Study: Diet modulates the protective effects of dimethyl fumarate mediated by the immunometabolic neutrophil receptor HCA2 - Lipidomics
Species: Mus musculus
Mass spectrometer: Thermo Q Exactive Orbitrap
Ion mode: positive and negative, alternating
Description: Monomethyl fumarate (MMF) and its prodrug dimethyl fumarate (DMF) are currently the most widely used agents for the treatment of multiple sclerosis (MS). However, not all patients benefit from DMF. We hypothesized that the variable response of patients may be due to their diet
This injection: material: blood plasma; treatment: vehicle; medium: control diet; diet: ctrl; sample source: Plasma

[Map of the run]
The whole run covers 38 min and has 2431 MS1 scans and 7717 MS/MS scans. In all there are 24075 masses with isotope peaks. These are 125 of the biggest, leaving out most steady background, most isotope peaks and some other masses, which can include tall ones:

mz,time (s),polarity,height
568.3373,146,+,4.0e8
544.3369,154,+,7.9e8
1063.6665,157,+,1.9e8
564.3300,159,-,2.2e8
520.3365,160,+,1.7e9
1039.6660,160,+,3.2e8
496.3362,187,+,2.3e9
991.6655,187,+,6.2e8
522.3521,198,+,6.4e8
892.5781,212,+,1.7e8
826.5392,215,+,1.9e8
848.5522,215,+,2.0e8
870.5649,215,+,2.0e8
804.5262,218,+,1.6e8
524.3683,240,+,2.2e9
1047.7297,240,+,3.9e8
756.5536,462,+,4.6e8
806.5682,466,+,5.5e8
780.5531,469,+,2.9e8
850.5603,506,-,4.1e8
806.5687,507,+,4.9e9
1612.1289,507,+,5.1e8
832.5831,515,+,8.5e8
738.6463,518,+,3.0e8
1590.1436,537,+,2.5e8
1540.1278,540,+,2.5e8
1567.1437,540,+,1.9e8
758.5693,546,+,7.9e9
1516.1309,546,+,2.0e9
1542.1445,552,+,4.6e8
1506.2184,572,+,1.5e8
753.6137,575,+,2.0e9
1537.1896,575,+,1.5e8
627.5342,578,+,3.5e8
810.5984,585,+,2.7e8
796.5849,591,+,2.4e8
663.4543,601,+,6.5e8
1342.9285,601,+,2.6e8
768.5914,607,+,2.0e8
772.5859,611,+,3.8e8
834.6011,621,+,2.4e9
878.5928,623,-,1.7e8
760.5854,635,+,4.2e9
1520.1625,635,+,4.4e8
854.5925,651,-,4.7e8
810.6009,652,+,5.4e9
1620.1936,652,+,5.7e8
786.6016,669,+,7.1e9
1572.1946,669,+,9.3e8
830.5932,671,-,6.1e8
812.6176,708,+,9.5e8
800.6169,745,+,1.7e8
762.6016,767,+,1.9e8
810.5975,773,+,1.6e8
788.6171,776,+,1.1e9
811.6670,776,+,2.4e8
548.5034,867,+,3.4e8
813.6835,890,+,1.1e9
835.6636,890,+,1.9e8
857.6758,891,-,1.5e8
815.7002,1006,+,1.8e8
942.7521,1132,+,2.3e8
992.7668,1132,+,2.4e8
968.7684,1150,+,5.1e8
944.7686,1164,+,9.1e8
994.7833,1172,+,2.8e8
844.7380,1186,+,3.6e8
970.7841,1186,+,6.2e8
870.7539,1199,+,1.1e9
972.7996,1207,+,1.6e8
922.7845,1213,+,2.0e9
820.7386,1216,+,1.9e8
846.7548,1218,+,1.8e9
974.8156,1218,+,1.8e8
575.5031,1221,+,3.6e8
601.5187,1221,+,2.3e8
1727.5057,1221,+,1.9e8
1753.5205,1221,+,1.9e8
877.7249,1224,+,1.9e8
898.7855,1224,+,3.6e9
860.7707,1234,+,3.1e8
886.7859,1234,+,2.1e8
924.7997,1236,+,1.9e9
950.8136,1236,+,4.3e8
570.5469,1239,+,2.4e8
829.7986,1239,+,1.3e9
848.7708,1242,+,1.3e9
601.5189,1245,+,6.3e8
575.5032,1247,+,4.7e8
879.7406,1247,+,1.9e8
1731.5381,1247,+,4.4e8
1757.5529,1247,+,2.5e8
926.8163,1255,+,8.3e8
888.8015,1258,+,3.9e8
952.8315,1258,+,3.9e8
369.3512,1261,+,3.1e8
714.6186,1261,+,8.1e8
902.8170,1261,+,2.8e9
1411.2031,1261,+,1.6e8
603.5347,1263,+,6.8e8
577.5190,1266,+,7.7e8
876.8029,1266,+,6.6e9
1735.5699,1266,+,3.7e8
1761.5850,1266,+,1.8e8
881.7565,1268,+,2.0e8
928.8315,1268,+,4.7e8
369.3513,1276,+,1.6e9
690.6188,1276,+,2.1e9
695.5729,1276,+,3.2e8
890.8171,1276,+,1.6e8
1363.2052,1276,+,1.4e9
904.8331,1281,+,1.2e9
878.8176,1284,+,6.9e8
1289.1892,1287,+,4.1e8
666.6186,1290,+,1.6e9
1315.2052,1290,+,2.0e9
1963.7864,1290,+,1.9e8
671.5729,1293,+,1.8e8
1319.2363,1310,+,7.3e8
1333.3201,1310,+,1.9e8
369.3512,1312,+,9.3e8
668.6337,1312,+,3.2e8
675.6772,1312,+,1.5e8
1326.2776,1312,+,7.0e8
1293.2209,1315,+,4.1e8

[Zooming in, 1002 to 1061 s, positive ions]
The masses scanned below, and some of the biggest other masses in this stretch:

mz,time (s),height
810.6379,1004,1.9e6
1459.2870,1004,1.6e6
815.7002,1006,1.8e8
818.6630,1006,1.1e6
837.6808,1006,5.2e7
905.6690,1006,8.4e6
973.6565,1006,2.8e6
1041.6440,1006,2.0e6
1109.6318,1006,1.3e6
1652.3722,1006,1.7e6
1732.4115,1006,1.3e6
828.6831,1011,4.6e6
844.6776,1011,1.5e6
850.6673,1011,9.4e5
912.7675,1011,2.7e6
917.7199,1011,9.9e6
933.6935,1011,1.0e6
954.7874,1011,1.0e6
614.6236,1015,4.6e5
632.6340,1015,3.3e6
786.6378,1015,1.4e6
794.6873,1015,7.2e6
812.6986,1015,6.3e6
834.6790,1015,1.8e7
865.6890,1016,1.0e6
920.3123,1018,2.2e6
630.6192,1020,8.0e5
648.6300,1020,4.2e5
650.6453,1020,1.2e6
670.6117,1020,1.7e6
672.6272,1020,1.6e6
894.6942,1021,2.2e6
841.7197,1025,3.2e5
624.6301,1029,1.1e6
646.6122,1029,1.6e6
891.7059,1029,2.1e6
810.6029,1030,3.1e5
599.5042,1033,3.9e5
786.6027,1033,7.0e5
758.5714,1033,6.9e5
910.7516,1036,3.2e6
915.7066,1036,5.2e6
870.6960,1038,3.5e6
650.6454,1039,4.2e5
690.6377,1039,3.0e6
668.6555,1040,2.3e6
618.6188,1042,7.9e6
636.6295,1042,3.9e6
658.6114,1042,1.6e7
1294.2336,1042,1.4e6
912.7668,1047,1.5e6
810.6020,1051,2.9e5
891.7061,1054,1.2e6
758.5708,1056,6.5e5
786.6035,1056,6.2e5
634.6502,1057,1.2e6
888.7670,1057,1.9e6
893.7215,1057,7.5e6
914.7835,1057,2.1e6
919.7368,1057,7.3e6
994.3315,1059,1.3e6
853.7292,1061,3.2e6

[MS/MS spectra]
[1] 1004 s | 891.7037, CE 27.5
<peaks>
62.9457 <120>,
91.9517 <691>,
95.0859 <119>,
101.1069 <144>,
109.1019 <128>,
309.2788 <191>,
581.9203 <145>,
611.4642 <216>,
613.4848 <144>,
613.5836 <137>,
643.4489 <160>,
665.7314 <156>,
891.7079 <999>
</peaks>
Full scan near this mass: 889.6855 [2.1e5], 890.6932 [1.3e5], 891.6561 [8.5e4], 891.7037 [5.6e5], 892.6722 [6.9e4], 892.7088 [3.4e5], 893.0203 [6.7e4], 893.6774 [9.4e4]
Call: Small ions: 109.1019 C8H13+, 101.1069 C5H13N2+, 95.0859 C7H11+. No confident formula. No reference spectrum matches.

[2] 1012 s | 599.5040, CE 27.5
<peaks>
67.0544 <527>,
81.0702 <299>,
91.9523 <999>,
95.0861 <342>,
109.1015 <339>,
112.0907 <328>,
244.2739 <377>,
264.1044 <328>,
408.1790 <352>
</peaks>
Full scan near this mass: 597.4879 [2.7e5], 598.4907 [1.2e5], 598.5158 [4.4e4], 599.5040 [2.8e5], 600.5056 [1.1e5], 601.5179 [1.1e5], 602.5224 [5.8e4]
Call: Ion formula probably C39H67O4+. Much of the strong signal is not assigned to this ion.

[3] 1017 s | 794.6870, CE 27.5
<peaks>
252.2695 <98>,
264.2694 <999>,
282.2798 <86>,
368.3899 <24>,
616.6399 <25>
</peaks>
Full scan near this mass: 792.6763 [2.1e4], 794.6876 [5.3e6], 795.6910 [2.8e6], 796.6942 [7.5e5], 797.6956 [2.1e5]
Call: Ion C48H92NO7+, likely [M+H-H2O]+ of C48H93NO8; structure open. Confidence 0.99. Class: Sphingolipids.
Fragment ions: 252.2695 C17H34N+; 264.2694 C18H34N+; 282.2798 C18H36NO+

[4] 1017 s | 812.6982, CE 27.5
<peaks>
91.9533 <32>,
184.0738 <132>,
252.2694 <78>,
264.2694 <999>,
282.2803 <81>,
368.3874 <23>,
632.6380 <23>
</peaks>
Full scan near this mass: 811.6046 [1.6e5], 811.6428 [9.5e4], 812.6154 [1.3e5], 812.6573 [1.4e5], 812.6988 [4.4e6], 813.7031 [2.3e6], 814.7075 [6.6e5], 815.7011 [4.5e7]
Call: Level 3: HexCer 18:1;O2/24:0 | C48H93NO8 | [M+H]+.
Fragment ions: 252.2694 C17H34N+; 264.2694 C18H34N+; 282.2803 C18H36NO+

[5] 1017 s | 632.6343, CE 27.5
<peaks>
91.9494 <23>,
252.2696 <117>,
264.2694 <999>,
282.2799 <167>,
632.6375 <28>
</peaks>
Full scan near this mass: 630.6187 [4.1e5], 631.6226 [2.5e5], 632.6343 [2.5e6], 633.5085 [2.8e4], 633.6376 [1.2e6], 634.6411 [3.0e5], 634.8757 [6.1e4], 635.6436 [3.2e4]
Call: The ion is C42H82NO2+. Confidence 1.00. Class: Sphingolipids.
Fragment ions: 252.2696 C17H34N+; 264.2694 C18H34N+; 282.2799 C18H36NO+; 632.6375 C42H82NO2+ precursor

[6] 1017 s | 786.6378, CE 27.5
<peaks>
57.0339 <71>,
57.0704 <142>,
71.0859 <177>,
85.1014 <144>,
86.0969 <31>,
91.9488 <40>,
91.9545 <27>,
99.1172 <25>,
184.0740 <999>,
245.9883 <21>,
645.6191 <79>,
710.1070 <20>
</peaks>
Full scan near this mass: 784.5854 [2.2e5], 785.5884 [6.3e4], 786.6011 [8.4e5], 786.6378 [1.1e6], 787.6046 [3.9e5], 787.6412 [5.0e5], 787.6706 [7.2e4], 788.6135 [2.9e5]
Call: The ion is C45H89NO7P+. Confidence 0.97. Class: Glycerophospholipids.
Fragment ions: 57.0339 C3H5O+; 57.0704 C4H9+; 71.0859 C5H11+; 85.1014 C6H13+; 184.0740 C5H15NO4P+; 645.6191 C43H81O3+

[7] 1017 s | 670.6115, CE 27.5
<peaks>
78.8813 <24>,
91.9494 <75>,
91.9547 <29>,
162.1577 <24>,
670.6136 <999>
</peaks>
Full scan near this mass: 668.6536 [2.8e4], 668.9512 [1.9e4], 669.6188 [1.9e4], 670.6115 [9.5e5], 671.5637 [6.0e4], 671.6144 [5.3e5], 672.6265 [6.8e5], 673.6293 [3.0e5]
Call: Ion formula probably C42H81NNaO3+. This ion alone may not settle the call.

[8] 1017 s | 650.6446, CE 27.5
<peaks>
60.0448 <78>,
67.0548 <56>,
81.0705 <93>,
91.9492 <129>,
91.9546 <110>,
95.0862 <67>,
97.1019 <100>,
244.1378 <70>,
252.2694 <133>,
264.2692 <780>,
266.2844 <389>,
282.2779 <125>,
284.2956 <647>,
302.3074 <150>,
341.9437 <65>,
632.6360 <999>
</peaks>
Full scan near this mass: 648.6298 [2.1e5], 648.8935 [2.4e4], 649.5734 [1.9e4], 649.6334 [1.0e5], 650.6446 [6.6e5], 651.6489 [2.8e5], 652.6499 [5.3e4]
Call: Fragments are those of a ceramide. Mass fits Cer 18:1;O2/24:0, C42H83NO3, as [M+H]+. Double-bond positions are not determined.
Fragment ions: 60.0448 C2H6NO+; 67.0548 C5H7+; 81.0705 C6H9+; 95.0862 C7H11+; 97.1019 C7H13+; 252.2694 C17H34N+; 264.2692 C18H34N+; 266.2844 C18H36N+; 282.2779 C18H36NO+; 284.2956 C18H38NO+; 302.3074 C18H40NO2+; 632.6360 C42H82NO2+ (H2O lost)

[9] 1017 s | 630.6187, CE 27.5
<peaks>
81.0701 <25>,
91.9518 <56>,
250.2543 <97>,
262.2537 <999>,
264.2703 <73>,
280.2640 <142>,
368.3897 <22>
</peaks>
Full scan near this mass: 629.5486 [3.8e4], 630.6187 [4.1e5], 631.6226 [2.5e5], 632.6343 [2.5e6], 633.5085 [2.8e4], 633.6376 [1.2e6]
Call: The ion is C42H80NO2+. Confidence 1.00. Class: Fatty Acyls.
Fragment ions: 250.2543 C17H32N+; 262.2537 C18H32N+; 264.2703 C18H34N+; 280.2640 C18H34NO+

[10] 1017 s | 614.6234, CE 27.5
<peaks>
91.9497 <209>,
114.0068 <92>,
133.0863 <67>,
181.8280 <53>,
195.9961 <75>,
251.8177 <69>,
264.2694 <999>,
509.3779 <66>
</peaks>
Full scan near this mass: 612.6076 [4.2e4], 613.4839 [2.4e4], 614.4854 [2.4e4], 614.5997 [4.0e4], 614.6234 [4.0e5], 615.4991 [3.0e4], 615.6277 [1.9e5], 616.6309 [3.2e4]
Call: Tentatively the lipid Cer 42:1;O2 (C42H83NO3, [M+H-2H2O]+). A better scan would help confirm this. Confidence 0.77.
Fragment ions: 264.2694 C18H34N+

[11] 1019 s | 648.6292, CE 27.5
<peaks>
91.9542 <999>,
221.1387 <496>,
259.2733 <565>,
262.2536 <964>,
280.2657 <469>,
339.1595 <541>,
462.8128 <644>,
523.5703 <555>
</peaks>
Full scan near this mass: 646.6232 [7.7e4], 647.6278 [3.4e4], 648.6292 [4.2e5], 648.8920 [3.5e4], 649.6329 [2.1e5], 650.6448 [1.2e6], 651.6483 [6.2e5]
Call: Ion formula probably C42H82NO3+. Much of the strong signal is not assigned to this ion.

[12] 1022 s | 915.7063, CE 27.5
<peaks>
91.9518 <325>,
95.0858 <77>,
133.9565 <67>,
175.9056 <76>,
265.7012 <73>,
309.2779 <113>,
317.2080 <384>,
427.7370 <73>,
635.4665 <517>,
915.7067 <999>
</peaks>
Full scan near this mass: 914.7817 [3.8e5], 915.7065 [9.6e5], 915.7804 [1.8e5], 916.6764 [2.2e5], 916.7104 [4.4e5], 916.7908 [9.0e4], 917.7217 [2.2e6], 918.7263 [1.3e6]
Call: Ion formula probably C57H96NaO7+.
Fragment ions: 95.0858 C7H11+; 317.2080 C18H30NaO3+; 915.7067 C57H96NaO7+ precursor

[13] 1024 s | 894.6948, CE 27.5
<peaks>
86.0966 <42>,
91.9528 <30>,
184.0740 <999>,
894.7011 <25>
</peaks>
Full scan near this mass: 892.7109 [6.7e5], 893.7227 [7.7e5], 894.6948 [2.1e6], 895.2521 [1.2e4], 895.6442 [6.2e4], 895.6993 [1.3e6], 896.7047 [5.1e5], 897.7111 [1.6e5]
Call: PC 44:4, C52H96NO8P, [M+H]+; phosphatidylcholine by its class-specific fragments.
Fragment ions: 86.0966 C5H12N+; 184.0740 C5H15NO4P+; 894.7011 C52H97NO8P+ precursor

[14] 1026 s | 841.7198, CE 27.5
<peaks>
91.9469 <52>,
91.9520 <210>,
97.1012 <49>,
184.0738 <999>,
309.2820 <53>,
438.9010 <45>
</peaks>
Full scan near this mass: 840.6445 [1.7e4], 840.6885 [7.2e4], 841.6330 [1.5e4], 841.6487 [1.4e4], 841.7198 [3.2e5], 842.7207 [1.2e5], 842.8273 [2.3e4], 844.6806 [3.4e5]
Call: sphingomyelin; SM 44:2;O2; C49H97N2O6P; [M+H]+.
Fragment ions: 97.1012 C7H13+; 184.0738 C5H15NO4P+; 309.2820 C20H37O2+

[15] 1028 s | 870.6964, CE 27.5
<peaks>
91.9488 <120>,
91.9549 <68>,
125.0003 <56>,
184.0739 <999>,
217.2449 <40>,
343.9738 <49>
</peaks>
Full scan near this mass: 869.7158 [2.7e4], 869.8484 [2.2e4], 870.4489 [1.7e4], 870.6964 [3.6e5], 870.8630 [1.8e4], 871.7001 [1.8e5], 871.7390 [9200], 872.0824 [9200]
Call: [M+H]+ of PC 42:2, C50H96NO8P (rule-based lipid annotation).
Fragment ions: 125.0003 C2H6O4P+; 184.0739 C5H15NO4P+

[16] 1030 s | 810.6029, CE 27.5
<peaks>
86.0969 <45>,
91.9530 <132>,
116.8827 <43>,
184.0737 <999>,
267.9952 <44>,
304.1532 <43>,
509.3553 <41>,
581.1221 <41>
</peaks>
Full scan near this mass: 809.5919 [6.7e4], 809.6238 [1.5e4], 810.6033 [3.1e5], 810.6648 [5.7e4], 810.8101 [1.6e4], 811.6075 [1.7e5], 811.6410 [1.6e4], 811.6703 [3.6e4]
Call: [M+H]+ of PC 38:4, C46H84NO8P (rule-based lipid annotation). Sum composition; the individual chains are not resolved.
Fragment ions: 86.0969 C5H12N+; 184.0737 C5H15NO4P+

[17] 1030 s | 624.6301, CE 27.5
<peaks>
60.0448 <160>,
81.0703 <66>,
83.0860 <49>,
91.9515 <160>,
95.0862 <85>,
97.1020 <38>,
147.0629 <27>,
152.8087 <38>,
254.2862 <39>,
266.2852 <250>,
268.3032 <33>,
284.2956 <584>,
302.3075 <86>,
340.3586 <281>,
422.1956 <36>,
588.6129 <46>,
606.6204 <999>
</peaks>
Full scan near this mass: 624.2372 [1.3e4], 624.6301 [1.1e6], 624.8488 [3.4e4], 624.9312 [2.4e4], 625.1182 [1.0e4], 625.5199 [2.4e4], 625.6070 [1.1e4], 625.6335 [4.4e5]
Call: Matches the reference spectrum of Cer 40:0;O2: C40H81NO3, ion [M+H]+. Sum composition; the individual chains are not resolved.
Fragment ions: 95.0862 C7H11+; 97.1020 C7H13+; 254.2862 C17H36N+; 266.2852 C18H36N+; 284.2956 C18H38NO+; 302.3075 C18H40NO2+; 340.3586 C22H46NO+; 588.6129 C40H78NO+ (2 H2O lost); 606.6204 C40H80NO2+ (H2O lost)

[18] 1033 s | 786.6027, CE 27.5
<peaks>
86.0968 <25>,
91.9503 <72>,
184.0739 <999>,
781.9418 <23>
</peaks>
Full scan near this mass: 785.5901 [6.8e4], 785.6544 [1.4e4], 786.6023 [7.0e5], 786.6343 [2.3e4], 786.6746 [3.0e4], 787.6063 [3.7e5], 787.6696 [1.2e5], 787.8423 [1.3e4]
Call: [M+H]+ of PC 36:2, C44H84NO8P (rule-based lipid annotation).
Fragment ions: 184.0739 C5H15NO4P+

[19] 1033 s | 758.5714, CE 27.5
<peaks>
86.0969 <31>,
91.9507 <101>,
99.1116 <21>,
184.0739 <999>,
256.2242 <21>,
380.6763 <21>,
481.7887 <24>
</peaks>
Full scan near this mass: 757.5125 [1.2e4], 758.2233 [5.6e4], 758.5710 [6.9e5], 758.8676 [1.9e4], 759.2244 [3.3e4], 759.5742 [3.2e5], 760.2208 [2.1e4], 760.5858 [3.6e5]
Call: Level 3: PC 34:2 | C42H80NO8P | [M+H]+. Sum composition; the individual chains are not resolved.
Fragment ions: 184.0739 C5H15NO4P+

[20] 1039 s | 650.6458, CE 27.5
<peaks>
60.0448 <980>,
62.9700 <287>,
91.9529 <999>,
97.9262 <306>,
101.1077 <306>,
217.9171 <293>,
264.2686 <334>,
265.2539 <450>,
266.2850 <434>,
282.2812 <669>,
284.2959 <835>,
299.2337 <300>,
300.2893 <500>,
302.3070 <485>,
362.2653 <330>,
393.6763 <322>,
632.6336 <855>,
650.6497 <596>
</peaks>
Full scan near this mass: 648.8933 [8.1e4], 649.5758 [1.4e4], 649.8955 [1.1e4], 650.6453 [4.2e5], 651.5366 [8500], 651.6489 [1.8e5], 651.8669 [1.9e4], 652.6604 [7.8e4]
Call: [M+H]+ of Cer 18:1;O2/24:0, C42H83NO3 (rule-based lipid annotation). Double-bond positions are not determined.
Fragment ions: 60.0448 C2H6NO+; 264.2686 C18H34N+; 265.2539 C18H33O+; 266.2850 C18H36N+; 282.2812 C18H36NO+; 284.2959 C18H38NO+; 300.2893 C18H38NO2+; 302.3070 C18H40NO2+; 632.6336 C42H82NO2+ (H2O lost); 650.6497 C42H84NO3+ precursor

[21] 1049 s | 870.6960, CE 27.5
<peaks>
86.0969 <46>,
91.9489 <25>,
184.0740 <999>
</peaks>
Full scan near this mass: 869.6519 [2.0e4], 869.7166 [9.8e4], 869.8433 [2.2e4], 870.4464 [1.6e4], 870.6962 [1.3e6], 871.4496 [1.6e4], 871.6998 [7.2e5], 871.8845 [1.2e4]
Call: [M+H]+ of PC 42:2, C50H96NO8P (rule-based lipid annotation). Only the total of carbons and double bonds is known.
Fragment ions: 86.0969 C5H12N+; 184.0740 C5H15NO4P+

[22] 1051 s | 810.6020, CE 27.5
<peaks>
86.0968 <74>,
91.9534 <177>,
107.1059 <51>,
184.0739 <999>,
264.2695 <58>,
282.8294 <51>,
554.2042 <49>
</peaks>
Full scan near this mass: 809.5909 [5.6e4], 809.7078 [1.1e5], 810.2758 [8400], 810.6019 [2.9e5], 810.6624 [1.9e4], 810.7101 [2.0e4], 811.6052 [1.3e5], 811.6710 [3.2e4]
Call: phosphatidylcholine; PC 38:4; C46H84NO8P; [M+H]+.
Fragment ions: 86.0968 C5H12N+; 184.0739 C5H15NO4P+; 264.2695 C18H34N+

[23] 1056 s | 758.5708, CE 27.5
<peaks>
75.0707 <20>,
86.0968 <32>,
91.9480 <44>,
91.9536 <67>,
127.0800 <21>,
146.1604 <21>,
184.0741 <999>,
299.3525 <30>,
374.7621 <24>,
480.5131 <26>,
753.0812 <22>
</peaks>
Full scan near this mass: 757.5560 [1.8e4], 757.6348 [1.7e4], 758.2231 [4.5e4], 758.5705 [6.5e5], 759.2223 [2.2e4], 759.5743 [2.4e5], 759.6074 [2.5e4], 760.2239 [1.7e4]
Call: Fragments are those of a phosphatidylcholine. Mass fits PC 34:2, C42H80NO8P, as [M+H]+. Only the total of carbons and double bonds is known.
Fragment ions: 184.0741 C5H15NO4P+

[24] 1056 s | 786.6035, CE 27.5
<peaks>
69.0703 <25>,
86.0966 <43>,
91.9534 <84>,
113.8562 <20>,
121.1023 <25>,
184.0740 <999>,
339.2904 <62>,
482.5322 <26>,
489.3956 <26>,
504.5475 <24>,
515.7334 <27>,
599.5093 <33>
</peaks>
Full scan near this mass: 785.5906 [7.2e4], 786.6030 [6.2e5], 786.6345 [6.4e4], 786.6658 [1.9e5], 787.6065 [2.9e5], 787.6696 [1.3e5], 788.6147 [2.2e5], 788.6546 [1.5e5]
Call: Fragments are those of a phosphatidylcholine. Mass fits PC 36:2, C44H84NO8P, as [M+H]+.
Fragment ions: 86.0966 C5H12N+; 184.0740 C5H15NO4P+; 339.2904 C21H39O3+

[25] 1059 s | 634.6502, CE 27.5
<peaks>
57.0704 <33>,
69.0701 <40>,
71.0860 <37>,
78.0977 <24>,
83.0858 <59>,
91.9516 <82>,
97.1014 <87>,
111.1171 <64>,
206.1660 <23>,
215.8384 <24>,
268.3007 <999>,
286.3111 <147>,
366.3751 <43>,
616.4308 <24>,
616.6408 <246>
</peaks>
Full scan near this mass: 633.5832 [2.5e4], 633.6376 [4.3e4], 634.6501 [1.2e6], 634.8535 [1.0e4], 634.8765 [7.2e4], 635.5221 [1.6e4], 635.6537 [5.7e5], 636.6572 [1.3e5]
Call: The ion is C42H84NO2+. Confidence 1.00.
Fragment ions: 83.0858 C6H11+; 97.1014 C7H13+; 111.1171 C8H15+; 268.3007 C18H38N+; 286.3111 C18H40NO+; 366.3751 C24H48NO+; 616.6408 C42H82NO+ (H2O lost)

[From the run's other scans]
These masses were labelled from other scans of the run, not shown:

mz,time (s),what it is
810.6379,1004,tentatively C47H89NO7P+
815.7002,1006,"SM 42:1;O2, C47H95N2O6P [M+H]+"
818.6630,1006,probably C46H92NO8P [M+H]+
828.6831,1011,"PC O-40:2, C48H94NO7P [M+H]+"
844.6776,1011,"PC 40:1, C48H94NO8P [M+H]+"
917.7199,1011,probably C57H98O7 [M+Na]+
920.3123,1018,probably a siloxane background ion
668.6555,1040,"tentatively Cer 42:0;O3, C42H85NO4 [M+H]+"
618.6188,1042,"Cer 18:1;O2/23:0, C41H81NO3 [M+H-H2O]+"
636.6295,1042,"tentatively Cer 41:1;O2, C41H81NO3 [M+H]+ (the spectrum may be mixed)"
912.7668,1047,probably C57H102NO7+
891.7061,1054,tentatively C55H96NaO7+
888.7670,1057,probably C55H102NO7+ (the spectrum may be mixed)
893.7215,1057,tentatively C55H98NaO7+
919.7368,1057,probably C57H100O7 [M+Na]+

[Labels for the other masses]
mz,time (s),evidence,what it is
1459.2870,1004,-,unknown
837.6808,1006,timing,probably [M+Na]+ of the molecule that gives 815.7002 (SM 42:1;O2)
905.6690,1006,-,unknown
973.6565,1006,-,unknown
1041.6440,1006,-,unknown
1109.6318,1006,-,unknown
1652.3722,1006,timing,probably [2M+Na]+ of the molecule that gives 815.7002 (SM 42:1;O2)
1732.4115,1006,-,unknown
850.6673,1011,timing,probably [M+Na]+ of the molecule that gives 828.6831 (PC O-40:2)
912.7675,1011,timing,probably [M+NH4]+ of the molecule that gives 917.7199 (C57H98O7)
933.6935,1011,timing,probably [M+K]+ of the molecule that gives 917.7199 (C57H98O7)
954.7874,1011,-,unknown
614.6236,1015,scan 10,"tentatively Cer 42:1;O2, C42H83NO3 [M+H-2H2O]+"
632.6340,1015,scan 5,C42H82NO2+
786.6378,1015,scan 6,C45H89NO7P+
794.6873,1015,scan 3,probably C48H93NO8 [M+H-H2O]+
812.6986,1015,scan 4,"HexCer 18:1;O2/24:0, C48H93NO8 [M+H]+"
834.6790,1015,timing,probably [M+Na]+ of the molecule that gives 812.6986 (HexCer 18:1;O2/24:0)
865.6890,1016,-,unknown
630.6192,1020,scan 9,C42H80NO2+
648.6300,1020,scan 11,tentatively C42H82NO3+ (the spectrum may be mixed)
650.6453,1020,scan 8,"Cer 18:1;O2/24:0, C42H83NO3 [M+H]+"
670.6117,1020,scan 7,tentatively C42H81NNaO3+
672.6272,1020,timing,probably [M+Na]+ of the molecule that gives 650.6453 (Cer 18:1;O2/24:0)
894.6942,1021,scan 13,"PC 44:4, C52H96NO8P [M+H]+"
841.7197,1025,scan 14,"SM 44:2;O2, C49H97N2O6P [M+H]+"
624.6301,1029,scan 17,"putatively Cer 40:0;O2, C40H81NO3 [M+H]+"
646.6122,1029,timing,probably [M+Na]+ of the molecule that gives 624.6301 (putatively Cer 40:0;O2)
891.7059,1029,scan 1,unknown
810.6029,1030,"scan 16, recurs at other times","PC 38:4, C46H84NO8P [M+H]+ (perhaps background, or a peak's tail)"
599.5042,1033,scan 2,tentatively C39H67O4+ (the spectrum may be mixed)
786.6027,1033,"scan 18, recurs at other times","PC 36:2, C44H84NO8P [M+H]+ (perhaps background, or a peak's tail)"
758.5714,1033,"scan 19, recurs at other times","PC 34:2, C42H80NO8P [M+H]+ (perhaps background, or a peak's tail)"
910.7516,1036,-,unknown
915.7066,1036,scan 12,tentatively C57H96NaO7+
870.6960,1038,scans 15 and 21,"PC 42:2, C50H96NO8P [M+H]+"
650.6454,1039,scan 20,"Cer 18:1;O2/24:0, C42H83NO3 [M+H]+"
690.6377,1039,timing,probably [M+Na]+ of the molecule that gives 668.6555 (tentatively Cer 42:0;O3)
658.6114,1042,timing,probably [M+Na]+ of the molecule that gives 636.6295 (tentatively Cer 41:1;O2)
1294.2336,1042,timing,probably [2M+Na]+ of the molecule that gives 618.6188 (Cer 18:1;O2/23:0)
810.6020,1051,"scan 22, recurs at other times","PC 38:4, C46H84NO8P [M+H]+ (perhaps background, or a peak's tail)"
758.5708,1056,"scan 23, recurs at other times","PC 34:2, C42H80NO8P [M+H]+ (perhaps background, or a peak's tail)"
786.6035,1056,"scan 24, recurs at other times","PC 36:2, C44H84NO8P [M+H]+ (perhaps background, or a peak's tail)"
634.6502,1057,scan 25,C42H84NO2+
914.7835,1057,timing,probably [M+NH4]+ of the molecule that gives 919.7368 (C57H100O7)
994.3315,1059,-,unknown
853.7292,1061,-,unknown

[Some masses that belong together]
- At 1006 s, 3 masses probably come from one molecule, SM 42:1;O2 (C47H95N2O6P): 815.7002 [M+H]+, 837.6808 [M+Na]+ and 1652.3722 [2M+Na]+.
- At 1011 s, 2 masses probably come from one molecule, PC O-40:2 (C48H94NO7P): 828.6831 [M+H]+ and 850.6673 [M+Na]+.
- At 1011 s, 3 masses probably come from one molecule, C57H98O7: 917.7199 [M+Na]+, 912.7675 [M+NH4]+ and 933.6935 [M+K]+.
- At 1015 s, 2 masses probably come from one molecule, HexCer 18:1;O2/24:0 (C48H93NO8): 812.6986 [M+H]+ and 834.6790 [M+Na]+.
- At 1020 s, 2 masses probably come from one molecule, Cer 18:1;O2/24:0 (C42H83NO3): 650.6453 [M+H]+ and 672.6272 [M+Na]+.
- At 1029 s, 2 masses probably come from one molecule, putatively Cer 40:0;O2 (C40H81NO3): 624.6301 [M+H]+ and 646.6122 [M+Na]+.
- At 1040 s, 2 masses probably come from one molecule, tentatively Cer 42:0;O3 (C42H85NO4): 668.6555 [M+H]+ and 690.6377 [M+Na]+.
- At 1042 s, 2 masses probably come from one molecule, Cer 18:1;O2/23:0 (C41H81NO3): 618.6188 [M+H-H2O]+ and 1294.2336 [2M+Na]+.
- At 1042 s, 2 masses probably come from one molecule, tentatively Cer 41:1;O2 (C41H81NO3): 636.6295 [M+H]+ and 658.6114 [M+Na]+.
- At 1057 s, 2 masses probably come from one molecule, C57H100O7: 919.7368 [M+Na]+ and 914.7835 [M+NH4]+.